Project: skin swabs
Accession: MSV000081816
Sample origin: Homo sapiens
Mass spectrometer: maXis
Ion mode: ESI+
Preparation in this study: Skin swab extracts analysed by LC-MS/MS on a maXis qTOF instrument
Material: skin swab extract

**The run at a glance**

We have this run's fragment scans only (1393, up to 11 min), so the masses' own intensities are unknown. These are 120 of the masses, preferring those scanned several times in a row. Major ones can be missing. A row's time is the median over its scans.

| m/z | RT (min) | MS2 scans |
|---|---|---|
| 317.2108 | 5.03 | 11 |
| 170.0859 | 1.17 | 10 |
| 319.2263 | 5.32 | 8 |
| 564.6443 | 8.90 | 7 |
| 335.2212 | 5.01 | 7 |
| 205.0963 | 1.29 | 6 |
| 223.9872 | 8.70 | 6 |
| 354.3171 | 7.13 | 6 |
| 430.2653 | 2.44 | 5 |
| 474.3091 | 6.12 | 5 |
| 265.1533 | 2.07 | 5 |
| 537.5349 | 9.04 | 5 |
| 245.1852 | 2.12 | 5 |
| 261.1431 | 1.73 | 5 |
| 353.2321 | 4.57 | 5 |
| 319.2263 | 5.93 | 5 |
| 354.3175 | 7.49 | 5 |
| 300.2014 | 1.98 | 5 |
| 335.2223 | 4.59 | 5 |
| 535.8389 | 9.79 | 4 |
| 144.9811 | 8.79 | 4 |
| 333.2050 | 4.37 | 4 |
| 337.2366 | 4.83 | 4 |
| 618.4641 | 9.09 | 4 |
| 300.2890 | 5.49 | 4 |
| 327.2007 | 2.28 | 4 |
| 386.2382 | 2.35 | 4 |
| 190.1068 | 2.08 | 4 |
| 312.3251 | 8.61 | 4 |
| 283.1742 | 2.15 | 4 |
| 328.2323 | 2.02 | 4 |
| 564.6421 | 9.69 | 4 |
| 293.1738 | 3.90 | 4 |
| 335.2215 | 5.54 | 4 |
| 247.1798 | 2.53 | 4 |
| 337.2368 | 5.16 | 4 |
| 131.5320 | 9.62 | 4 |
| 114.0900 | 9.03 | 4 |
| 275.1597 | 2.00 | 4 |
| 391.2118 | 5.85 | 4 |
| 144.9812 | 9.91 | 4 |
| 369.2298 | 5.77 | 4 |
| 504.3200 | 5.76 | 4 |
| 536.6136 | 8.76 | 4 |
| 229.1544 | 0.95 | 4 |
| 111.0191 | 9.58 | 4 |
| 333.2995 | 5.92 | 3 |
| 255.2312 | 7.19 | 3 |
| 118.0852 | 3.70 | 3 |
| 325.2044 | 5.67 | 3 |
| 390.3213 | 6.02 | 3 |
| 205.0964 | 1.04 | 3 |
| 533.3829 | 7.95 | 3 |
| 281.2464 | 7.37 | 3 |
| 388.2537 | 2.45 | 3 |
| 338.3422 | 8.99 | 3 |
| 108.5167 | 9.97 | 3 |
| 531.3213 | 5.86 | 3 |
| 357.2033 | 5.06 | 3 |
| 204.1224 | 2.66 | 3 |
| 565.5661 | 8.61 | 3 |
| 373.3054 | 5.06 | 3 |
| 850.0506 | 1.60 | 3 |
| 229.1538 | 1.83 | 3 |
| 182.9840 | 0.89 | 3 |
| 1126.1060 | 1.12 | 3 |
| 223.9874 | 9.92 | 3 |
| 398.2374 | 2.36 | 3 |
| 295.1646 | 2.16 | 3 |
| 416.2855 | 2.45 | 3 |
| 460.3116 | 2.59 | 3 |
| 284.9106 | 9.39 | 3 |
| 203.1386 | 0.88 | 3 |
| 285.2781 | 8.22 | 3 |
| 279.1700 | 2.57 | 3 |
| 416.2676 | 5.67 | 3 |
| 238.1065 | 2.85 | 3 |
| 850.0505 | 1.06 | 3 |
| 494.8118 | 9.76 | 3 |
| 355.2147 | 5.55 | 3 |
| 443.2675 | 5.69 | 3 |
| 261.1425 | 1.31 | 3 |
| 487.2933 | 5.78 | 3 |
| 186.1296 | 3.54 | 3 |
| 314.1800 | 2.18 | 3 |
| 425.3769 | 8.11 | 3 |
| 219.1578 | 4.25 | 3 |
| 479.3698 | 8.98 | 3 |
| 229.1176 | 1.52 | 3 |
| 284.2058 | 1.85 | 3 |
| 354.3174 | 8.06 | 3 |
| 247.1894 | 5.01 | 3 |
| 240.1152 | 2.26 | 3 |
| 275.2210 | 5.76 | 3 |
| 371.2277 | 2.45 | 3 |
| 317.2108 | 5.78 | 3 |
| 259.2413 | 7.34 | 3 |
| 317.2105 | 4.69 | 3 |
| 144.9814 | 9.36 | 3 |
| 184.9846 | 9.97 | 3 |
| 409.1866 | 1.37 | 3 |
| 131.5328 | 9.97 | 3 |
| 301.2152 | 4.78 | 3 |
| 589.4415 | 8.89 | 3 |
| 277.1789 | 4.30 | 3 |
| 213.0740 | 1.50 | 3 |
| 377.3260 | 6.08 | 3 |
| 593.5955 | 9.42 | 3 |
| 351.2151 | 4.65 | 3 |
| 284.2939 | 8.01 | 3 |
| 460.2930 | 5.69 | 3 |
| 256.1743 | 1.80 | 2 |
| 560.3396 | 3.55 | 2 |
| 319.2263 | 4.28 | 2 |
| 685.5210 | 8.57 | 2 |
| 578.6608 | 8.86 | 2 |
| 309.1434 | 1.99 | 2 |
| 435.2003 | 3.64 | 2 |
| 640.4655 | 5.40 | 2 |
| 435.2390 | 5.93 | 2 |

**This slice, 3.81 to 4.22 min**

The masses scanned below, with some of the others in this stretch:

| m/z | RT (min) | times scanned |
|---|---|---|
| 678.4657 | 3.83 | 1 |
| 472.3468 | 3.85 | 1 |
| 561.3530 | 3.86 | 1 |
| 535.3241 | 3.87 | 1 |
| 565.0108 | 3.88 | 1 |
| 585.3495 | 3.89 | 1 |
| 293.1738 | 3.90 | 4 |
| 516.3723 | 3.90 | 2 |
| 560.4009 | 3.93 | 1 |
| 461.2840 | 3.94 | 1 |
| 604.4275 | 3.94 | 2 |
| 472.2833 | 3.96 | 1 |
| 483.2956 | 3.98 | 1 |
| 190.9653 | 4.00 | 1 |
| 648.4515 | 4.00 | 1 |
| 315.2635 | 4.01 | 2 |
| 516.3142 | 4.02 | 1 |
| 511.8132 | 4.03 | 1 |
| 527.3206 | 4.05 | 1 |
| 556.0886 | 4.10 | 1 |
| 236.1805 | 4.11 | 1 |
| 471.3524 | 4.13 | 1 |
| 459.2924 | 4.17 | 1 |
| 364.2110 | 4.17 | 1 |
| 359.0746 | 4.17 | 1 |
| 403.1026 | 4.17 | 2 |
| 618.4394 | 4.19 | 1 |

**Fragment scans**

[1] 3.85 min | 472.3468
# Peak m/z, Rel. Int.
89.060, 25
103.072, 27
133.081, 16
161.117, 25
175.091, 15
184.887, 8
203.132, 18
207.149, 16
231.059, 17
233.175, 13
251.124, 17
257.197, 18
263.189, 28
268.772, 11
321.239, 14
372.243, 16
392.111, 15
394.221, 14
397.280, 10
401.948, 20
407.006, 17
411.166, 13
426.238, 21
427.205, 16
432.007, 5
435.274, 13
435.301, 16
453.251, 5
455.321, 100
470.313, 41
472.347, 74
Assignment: Neutral losses: NH3 to 455.321. Fragments with one fitting formula: 89.060 C4H9O2+.

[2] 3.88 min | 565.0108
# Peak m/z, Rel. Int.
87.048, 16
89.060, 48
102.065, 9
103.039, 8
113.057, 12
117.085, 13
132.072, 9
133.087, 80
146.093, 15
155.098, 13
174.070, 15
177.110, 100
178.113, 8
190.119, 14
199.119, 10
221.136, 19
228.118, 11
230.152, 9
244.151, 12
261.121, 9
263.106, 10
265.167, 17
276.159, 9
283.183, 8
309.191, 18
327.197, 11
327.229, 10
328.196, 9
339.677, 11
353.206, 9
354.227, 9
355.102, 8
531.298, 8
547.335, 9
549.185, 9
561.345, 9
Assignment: Fragments with one fitting formula: 103.039 C4H7O3+, 89.060 C4H9O2+.

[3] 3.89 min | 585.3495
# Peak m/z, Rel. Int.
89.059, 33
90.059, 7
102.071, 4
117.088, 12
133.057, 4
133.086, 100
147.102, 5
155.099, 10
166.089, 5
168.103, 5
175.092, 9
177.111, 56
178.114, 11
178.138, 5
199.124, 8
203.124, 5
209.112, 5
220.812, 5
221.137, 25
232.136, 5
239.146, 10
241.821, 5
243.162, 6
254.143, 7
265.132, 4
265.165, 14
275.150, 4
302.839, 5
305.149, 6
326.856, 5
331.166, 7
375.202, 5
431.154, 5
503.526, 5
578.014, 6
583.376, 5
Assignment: Ion C27H53O13+, likely [M+H]+ of C27H52O13; structure open. Class: Organooxygen compounds.
Peak assignments:
- 89.059 C4H9O2+
- 133.086 C6H13O3+
- 147.102 C7H15O3+
- 177.111 C8H17O4+
- 221.137 C10H21O5+
- 239.146 C10H23O6+
- 265.165 C12H25O6+
- 275.150 C13H23O6+
Possible structures for C27H52O13 [M+H]+ (probability):
- C#CCOCCOCCOCCOCCOCCOCCOCCOCCOCCOCCOCCOCCO: 0.48
- none of these: 0.52

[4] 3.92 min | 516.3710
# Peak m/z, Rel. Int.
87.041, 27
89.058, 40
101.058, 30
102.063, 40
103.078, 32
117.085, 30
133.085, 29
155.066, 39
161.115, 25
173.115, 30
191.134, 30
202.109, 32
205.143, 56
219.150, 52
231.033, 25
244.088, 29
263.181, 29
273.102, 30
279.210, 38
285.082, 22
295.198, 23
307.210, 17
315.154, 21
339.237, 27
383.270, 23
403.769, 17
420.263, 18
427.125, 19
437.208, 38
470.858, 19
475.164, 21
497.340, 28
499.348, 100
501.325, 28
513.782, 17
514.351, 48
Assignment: Neutral losses: NH3 to 499.348. Fragments with one fitting formula: 89.058 C4H9O2+.

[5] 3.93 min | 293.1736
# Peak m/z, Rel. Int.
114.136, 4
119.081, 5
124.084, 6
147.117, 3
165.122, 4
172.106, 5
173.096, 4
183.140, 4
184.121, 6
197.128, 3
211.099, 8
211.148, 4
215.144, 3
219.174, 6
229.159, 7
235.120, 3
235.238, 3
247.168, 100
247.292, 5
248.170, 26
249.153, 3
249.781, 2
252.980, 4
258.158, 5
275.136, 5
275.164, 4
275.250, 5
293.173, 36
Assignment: Ion C17H25O4+, likely [M+H]+ of C17H24O4; structure open.
Peak assignments:
- 173.096 C12H13O+ (C5H12O3 lost)
- 211.099 C11H15O4+ (C6H10 lost)
- 219.174 C15H23O+ (C2H2O3 lost)
- 229.159 C16H21O+ (CH2O2 + H2O lost)
- 247.168 C16H23O2+ (CH2O2 lost)
- 275.164 C17H23O3+ (H2O lost)
- 293.173 C17H25O4+ precursor

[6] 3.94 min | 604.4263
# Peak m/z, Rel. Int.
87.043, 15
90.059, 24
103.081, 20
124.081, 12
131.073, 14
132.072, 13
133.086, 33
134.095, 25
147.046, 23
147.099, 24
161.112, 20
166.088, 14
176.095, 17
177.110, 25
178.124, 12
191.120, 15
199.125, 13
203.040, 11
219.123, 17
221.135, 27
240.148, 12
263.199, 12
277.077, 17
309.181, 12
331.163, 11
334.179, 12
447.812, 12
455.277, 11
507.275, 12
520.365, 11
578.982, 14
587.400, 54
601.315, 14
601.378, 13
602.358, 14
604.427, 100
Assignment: Neutral losses: NH3 to 587.400. Fragments with one fitting formula: 87.043 C4H7O2+.

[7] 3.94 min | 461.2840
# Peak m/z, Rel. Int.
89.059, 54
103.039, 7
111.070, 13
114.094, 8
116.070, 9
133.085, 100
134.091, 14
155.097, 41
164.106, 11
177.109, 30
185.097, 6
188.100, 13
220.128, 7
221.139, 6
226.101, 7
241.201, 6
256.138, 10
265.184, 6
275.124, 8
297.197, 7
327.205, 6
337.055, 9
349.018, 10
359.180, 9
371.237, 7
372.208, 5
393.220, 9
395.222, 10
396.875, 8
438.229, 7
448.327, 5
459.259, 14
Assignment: Fragments with one fitting formula: 116.070 C5H10NO2+, 89.059 C4H9O2+.

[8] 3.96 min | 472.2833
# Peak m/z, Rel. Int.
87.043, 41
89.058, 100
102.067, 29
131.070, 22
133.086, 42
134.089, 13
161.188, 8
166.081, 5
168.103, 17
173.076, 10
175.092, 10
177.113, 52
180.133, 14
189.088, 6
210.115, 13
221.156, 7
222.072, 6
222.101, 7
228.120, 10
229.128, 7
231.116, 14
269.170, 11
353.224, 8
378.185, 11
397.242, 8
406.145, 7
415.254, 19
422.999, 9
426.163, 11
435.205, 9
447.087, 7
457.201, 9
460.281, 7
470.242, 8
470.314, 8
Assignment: Fragments with one fitting formula: 89.058 C4H9O2+, 87.043 C4H7O2+. Ranked ion formulas (unconfirmed): C23H42N3O5S+, score 0.10.

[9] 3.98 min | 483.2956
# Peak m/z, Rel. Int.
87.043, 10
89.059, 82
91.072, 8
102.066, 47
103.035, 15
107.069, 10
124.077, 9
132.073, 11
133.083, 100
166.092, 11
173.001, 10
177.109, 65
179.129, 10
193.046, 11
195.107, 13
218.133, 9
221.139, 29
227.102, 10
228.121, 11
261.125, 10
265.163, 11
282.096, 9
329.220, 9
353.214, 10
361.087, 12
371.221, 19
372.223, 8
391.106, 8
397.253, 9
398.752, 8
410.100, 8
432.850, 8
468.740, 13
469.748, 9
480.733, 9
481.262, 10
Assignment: Fragments with one fitting formula: 107.069 C4H11O3+, 89.059 C4H9O2+, 87.043 C4H7O2+.

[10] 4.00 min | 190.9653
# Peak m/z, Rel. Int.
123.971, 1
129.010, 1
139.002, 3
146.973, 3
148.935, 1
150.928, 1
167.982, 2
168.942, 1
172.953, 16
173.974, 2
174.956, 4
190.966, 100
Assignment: Ion C7H5Cl2O2+, likely [M+H]+ of C7H4Cl2O2; structure open.
Peak assignments:
- 172.953 C7H3Cl2O+ (H2O lost)
- 190.966 C7H5Cl2O2+ precursor
Possible structures for C7H4Cl2O2 [M+H]+ (probability):
- 2,4-Dichlorobenzoic acid, O=C(O)c1ccc(Cl)cc1Cl: 0.32
- 2,6-dichlorobenzoic acid, O=C(O)c1c(Cl)cccc1Cl: 0.18
- 2,5-dichlorobenzoic acid, O=C(O)c1cc(Cl)ccc1Cl: 0.06
- 3,4-dichlorobenzoic acid, O=C(O)c1ccc(Cl)c(Cl)c1: 0.06
- none of these: 0.38

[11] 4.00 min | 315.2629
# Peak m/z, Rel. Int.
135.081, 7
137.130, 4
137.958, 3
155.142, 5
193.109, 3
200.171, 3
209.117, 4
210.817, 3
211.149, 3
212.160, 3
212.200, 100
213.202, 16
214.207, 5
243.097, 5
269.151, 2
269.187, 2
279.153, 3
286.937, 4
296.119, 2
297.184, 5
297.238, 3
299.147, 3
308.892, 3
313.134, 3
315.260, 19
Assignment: [M+H]+ of C17H34N2O3; best candidate, uncertain: 2-[3-(decanoylamino)propyl-dimethylazaniumyl]acetate, CCCCCCCCCC(=O)NCCC[N+](C)(C)CC(=O)[O-]. A better scan would help confirm this.
Peak assignments:
- 135.081 C9H11O+
- 155.142 C10H19O+ (C7H16N2O2 lost)
- 212.200 C13H26NO+ (C4H9NO2 lost)
- 315.260 C17H35N2O3+ precursor
Possible structures for C17H34N2O3 [M+H]+ (probability):
- 2-[3-(decanoylamino)propyl-dimethylazaniumyl]acetate, CCCCCCCCCC(=O)NCCC[N+](C)(C)CC(=O)[O-]: 0.60
- none of these: 0.40

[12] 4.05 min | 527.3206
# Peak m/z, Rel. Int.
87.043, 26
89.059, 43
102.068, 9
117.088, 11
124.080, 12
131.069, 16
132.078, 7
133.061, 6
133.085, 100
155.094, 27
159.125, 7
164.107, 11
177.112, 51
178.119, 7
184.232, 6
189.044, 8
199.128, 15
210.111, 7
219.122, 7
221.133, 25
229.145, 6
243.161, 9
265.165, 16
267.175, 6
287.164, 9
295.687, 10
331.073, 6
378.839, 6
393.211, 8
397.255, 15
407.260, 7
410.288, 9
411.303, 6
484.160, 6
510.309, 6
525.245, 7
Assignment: Tentative composition C28H47O9+.
Peak assignments:
- 87.043 C4H7O2+
- 89.059 C4H9O2+
- 131.069 C6H11O3+
- 133.085 C6H13O3+
- 177.112 C8H17O4+
- 219.122 C10H19O5+
- 221.133 C17H17+
- 229.145 C12H21O4+
- 243.161 C13H23O4+
- 265.165 C12H25O6+
- 267.175 C19H23O+
- 287.164 C18H23O3+
- 393.211 C18H33O9+ (C10H14 lost)
- 397.255 C22H37O6+ (C6H10O3 lost)

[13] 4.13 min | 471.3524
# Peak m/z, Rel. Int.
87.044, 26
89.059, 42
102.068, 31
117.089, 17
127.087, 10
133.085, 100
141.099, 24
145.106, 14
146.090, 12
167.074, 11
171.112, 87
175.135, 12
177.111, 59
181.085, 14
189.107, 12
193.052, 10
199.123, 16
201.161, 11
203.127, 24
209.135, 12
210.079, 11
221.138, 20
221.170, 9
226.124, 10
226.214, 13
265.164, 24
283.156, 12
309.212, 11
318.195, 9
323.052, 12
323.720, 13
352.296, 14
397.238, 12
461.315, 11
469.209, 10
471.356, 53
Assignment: Fragments with one fitting formula: 89.059 C4H9O2+, 87.044 C4H7O2+.

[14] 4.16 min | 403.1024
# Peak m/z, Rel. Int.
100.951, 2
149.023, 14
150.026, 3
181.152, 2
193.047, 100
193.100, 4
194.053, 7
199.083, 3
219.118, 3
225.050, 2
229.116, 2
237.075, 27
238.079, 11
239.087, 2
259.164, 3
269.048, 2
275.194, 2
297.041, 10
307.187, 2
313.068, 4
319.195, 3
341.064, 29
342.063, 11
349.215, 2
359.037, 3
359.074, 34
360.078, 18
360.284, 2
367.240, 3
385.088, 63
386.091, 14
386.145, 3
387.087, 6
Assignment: [M+H]+ of C20H18O9; best candidate, uncertain: O=C(O)c1ccc(C(=O)OCCOC(=O)c2ccc(C(=O)OCCO)cc2)cc1. Class: Benzene and substituted derivatives.
Peak assignments:
- 149.023 C8H5O3+
- 193.047 C10H9O4+
- 237.075 C12H13O5+ (C8H6O4 lost)
- 297.041 C16H9O6+ (C4H10O3 lost)
- 341.064 C18H13O7+ (C2H6O2 lost)
- 359.074 C18H15O8+ (C2H4O lost)
- 385.088 C20H17O8+ (H2O lost)
Possible structures for C20H18O9 [M+H]+ (probability):
- O=C(O)c1ccc(C(=O)OCCOC(=O)c2ccc(C(=O)OCCO)cc2)cc1: 0.56
- O=C(O)c1ccc(C(=O)OCCOCCOC(=O)c2ccc(C(=O)O)cc2)cc1: 0.03
- none of these: 0.41

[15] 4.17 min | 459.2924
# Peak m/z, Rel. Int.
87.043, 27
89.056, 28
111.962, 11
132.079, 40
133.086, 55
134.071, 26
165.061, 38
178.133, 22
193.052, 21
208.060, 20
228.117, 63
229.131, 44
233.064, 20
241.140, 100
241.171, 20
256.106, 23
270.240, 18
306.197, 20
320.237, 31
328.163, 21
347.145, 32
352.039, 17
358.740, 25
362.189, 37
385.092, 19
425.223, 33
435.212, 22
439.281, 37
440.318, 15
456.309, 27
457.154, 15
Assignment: Composition C22H44NaO8+; not identified further. Another ion of the same compound would help confirm this.

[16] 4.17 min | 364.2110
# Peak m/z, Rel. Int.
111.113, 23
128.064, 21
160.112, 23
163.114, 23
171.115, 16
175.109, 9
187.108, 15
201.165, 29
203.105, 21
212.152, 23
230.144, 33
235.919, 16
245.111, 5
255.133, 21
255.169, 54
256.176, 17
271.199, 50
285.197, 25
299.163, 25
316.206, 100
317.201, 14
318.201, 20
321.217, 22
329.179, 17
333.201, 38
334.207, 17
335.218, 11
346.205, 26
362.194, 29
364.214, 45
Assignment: Tentative composition C20H30NO5+. A better scan would help confirm this.

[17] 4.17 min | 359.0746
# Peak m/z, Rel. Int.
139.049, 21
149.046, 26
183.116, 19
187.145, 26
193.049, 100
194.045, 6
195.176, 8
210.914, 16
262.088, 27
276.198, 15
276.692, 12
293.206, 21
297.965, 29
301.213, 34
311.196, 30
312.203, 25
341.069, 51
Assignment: Tentative composition C18H15O8+. A better scan would help confirm this.

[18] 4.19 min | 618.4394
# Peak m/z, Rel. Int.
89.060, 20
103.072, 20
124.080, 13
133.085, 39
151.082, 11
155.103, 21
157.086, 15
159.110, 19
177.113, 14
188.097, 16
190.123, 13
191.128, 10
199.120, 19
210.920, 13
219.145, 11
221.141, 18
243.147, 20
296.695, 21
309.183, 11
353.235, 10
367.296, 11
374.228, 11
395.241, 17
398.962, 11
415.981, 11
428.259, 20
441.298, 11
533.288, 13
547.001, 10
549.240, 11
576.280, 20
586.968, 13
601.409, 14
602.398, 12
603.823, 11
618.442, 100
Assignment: Neutral losses: NH3 to 601.409. Fragments with one fitting formula: 89.060 C4H9O2+.

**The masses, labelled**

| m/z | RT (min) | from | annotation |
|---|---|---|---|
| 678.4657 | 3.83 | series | probably an ethoxylated polymer, one of a series with steps of C2H4O |
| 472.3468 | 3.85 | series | probably an ethoxylated polymer, one of a series with steps of C2H4O |
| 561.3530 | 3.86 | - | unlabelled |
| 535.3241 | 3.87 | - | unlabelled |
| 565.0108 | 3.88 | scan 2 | unlabelled |
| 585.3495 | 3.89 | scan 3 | probably C27H52O13 [M+H]+ |
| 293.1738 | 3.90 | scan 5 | probably C17H24O4 [M+H]+ |
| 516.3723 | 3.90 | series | probably an ethoxylated polymer, one of a series with steps of C2H4O |
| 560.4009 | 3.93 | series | probably an ethoxylated polymer, one of a series with steps of C2H4O |
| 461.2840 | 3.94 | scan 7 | unlabelled |
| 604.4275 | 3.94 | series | probably an ethoxylated polymer, one of a series with steps of C2H4O |
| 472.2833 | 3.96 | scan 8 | unlabelled |
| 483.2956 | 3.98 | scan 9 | unlabelled |
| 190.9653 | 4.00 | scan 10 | probably C7H4Cl2O2 [M+H]+ |
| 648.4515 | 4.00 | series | probably an ethoxylated polymer, one of a series with steps of C2H4O |
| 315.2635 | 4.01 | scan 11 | tentatively 2-[3-(decanoylamino)propyl-dimethylazaniumyl]acetate, C17H34N2O3 [M+H]+, usually a lab contaminant |
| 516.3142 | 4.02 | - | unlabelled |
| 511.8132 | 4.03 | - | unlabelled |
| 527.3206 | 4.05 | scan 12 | tentatively C28H47O9+ |
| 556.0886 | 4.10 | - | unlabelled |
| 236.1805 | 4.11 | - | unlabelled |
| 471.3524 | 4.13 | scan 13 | unlabelled |
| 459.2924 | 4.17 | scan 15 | probably C22H44NaO8+ |
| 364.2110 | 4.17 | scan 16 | tentatively C20H30NO5+ |
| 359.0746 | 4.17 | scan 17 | tentatively C18H15O8+ |
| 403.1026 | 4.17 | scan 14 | tentatively O=C(O)c1ccc(C(=O)OCCOC(=O)c2ccc(C(=O)OCCO)cc2)cc1, C20H18O9 [M+H]+, usually a lab contaminant |
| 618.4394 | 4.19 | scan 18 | unlabelled |